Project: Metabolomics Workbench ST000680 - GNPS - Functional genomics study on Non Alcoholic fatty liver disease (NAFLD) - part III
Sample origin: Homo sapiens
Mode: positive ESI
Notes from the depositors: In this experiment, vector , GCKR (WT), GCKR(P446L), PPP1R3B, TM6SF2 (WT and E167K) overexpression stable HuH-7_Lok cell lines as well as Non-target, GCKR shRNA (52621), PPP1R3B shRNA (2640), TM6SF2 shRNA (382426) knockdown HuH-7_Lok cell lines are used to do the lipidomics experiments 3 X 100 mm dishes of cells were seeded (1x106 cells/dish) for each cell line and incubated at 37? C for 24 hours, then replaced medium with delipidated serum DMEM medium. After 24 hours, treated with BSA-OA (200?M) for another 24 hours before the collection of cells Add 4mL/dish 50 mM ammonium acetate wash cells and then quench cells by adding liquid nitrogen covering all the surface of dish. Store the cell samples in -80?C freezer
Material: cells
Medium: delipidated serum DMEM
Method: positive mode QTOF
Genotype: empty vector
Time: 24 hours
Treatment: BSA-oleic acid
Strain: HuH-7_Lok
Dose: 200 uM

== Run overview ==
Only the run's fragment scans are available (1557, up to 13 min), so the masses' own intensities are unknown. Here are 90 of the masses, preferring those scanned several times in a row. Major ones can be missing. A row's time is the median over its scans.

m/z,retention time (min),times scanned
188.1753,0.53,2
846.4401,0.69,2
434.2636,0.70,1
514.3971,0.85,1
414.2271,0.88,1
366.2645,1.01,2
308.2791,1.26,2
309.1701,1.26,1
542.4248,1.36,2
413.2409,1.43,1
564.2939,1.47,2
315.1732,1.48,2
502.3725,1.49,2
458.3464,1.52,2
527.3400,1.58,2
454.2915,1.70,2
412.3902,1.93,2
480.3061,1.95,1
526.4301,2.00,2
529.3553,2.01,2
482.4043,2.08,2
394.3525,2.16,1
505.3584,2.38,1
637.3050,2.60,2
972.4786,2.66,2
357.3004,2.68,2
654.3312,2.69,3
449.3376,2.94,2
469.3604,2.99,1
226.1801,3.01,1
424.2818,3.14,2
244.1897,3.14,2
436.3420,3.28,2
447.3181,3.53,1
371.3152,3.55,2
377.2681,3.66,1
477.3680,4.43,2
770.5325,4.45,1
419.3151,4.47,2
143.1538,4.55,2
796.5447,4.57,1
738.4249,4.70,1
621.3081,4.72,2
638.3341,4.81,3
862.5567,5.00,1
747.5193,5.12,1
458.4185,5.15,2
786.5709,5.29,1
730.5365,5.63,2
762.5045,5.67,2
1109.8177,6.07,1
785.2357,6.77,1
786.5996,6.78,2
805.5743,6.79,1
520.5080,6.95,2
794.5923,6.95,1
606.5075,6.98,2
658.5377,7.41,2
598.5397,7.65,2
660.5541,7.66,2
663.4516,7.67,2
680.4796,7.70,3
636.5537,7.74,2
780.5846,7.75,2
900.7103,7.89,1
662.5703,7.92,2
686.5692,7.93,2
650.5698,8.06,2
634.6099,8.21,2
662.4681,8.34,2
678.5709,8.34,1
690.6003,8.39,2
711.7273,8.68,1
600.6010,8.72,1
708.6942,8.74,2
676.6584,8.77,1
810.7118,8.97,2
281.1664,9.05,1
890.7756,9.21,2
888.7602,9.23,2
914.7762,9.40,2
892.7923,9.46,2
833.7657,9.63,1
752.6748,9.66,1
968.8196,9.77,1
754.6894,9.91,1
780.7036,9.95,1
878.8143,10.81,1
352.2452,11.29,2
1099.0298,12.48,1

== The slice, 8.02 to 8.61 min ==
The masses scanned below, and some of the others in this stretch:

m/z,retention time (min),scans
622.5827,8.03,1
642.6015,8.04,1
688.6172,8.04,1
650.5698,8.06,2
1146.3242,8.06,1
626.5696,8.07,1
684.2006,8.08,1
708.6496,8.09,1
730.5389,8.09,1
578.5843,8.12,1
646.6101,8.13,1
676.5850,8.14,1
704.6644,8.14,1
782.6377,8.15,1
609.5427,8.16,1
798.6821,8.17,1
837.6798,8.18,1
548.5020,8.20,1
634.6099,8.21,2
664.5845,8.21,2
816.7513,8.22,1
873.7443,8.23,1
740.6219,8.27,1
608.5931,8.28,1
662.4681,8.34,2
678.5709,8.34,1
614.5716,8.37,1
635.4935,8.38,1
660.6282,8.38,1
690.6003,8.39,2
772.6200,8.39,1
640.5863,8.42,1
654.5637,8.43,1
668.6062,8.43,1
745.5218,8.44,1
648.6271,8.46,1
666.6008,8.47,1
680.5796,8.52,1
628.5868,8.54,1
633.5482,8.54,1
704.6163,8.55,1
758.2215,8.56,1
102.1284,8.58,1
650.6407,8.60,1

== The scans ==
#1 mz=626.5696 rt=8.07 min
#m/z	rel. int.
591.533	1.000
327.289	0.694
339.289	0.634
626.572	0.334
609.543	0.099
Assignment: Fragments are those of a diacylglycerol. Mass fits DG 17:0_18:1, C38H72O5, as [M+NH4]+.

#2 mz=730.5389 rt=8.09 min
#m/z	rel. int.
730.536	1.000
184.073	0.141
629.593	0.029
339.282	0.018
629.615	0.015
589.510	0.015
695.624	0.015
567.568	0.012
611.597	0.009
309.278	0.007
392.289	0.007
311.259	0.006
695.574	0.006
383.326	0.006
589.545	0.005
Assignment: PC 32:2, C40H76NO8P, [M+H]+; phosphatidylcholine by its class-specific fragments. Only the total of carbons and double bonds is known.

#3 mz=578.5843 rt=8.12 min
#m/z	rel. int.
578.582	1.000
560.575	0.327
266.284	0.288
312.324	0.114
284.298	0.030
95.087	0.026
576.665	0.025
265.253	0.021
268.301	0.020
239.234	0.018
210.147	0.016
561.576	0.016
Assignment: Composition C38H76NO2+; not identified further.

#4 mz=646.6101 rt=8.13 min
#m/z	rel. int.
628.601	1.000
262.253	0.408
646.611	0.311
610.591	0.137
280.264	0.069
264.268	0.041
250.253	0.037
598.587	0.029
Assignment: C42H80NO3+; most likely C42H79NO3 as [M+H]+. No structure assigned. Likely class: Sphingolipids.

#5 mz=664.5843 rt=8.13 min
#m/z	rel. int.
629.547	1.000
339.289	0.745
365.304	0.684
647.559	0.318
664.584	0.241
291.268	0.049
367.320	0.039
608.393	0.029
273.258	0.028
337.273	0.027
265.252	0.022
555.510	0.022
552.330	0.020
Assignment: DG 18:1_20:2, C41H74O5, [M+NH4]+; diacylglycerol by its class-specific fragments.

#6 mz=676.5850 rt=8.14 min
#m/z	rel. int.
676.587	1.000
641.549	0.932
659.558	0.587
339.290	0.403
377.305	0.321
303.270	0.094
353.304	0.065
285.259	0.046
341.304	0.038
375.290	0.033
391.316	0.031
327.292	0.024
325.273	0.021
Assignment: diacylglycerol; DG 18:1_21:3; C42H74O5; [M+NH4]+. Double-bond positions are not determined.

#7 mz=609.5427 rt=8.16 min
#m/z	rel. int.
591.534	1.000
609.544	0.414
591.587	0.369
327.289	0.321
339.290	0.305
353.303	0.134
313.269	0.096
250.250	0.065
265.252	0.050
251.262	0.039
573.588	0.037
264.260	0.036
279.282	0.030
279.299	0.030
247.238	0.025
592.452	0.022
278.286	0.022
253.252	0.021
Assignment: C38H73O5+; most likely C38H72O5 as [M+H]+. No structure assigned. Likely class: Glycerolipids.

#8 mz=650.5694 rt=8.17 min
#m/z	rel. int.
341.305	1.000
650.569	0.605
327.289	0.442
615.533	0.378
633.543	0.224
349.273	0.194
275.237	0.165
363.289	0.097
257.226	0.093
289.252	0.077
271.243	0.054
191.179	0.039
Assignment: DG 37:3, C40H72O5, [M+NH4]+; diacylglycerol by its class-specific fragments.

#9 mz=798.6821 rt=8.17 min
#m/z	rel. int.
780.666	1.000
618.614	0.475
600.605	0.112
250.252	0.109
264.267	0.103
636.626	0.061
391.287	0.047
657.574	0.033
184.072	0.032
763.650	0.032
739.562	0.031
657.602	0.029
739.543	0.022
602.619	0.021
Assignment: C47H92NO8+; most likely C47H91NO8 as [M+H]+. No structure assigned. Likely class: Sphingolipids.

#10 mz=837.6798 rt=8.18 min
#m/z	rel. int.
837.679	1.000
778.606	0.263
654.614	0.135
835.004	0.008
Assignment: Lipid SM 42:1;O2 (C47H95N2O6P, [M+Na]+); chains and positions are not fixed.

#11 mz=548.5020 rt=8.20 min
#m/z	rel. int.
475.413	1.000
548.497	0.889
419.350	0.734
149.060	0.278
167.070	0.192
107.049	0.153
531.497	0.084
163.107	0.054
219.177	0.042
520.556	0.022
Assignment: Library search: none. Tentative formulas, best first: C35H66NO3+, score 0.79. Top candidate: [M+H]+ of C35H65NO3.

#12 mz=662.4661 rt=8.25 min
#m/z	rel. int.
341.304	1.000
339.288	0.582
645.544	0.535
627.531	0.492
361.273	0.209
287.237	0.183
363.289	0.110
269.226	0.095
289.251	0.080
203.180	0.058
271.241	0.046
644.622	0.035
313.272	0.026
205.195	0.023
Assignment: Tentative composition C31H68NO13+. The call may need more than this one scan.

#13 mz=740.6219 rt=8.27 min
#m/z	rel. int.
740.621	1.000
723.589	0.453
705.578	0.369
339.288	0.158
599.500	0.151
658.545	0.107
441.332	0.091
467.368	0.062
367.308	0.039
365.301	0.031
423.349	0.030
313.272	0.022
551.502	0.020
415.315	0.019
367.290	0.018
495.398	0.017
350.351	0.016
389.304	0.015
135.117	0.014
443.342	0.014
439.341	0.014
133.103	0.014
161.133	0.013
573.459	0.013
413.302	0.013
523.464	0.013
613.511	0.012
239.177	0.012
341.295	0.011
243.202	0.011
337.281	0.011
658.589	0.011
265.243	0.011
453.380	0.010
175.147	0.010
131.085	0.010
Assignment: C47H82NO5+; most likely C47H78O5 as [M+NH4]+. No structure assigned. Likely class: Glycerolipids.

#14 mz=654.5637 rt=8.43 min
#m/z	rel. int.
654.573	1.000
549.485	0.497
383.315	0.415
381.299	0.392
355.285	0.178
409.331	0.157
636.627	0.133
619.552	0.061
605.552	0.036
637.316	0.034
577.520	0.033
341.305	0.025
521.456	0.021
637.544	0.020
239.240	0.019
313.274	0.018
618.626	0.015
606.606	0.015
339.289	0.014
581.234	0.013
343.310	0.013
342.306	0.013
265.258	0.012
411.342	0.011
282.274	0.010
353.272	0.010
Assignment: triacylglycerol; TG 36:1; C39H72O6; [M+NH4]+.

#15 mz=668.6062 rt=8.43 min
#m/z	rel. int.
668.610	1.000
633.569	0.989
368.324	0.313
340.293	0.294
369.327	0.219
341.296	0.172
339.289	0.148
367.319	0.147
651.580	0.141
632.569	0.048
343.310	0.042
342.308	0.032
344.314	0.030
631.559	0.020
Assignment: Tentative composition C41H80NO5+. The selected precursor is its M+2 isotope peak.

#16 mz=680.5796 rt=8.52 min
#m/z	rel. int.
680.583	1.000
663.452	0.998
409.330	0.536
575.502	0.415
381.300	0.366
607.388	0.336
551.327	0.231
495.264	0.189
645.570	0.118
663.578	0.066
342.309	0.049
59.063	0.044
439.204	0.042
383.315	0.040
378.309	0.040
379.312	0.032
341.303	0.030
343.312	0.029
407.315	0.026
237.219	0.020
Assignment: Composition C41H78NO6+; not identified further.

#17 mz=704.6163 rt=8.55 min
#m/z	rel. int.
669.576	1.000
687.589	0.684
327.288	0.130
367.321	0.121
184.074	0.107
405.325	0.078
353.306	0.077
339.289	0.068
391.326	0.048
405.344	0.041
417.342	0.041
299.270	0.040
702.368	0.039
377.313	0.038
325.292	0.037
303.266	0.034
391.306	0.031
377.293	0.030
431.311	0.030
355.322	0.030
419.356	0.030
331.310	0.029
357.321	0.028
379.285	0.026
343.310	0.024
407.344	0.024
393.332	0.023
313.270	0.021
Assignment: Composition C44H82NO5+; not identified further. Likely class: Glycerolipids.

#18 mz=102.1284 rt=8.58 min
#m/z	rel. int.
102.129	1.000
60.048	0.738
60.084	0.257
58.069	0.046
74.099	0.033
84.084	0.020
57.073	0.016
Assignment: Tentative composition C6H16N+.

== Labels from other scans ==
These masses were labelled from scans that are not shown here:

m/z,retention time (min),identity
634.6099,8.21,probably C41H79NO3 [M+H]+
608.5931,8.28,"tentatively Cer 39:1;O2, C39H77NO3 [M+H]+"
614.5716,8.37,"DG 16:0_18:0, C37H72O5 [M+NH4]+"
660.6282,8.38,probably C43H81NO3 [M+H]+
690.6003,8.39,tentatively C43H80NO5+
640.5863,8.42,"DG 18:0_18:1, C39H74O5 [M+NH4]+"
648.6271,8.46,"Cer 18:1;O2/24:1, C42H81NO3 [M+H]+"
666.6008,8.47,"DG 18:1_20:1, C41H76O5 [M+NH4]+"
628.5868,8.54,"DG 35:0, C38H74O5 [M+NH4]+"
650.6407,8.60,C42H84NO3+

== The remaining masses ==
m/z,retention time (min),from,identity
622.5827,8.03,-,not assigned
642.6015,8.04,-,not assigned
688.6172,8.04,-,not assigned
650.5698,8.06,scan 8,"DG 37:3, C40H72O5 [M+NH4]+"
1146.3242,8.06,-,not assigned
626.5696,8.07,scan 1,"DG 17:0_18:1, C38H72O5 [M+NH4]+"
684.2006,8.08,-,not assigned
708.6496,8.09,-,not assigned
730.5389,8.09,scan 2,"PC 32:2, C40H76NO8P [M+H]+"
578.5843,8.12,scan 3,C38H76NO2+
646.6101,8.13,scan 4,probably C42H79NO3 [M+H]+
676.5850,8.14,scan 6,"DG 18:1_21:3, C42H74O5 [M+NH4]+"
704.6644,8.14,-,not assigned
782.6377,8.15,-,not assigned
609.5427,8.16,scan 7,probably C38H72O5 [M+H]+
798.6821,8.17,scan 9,probably C47H91NO8 [M+H]+
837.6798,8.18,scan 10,"SM 42:1;O2, C47H95N2O6P [M+Na]+"
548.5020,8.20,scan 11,not assigned
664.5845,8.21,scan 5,"DG 18:1_20:2, C41H74O5 [M+NH4]+"
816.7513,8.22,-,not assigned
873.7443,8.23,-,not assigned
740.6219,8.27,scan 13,probably C47H78O5 [M+NH4]+
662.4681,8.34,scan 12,tentatively C31H68NO13+
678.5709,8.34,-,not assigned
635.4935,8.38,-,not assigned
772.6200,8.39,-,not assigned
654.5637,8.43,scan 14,"TG 36:1, C39H72O6 [M+NH4]+"
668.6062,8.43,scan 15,perhaps an isotope peak of C41H80NO5+
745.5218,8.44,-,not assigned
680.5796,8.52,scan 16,probably C41H78NO6+
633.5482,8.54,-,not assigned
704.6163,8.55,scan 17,C44H82NO5+
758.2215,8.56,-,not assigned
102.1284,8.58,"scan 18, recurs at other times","tentatively C6H16N+ (perhaps background, or a peak's tail)"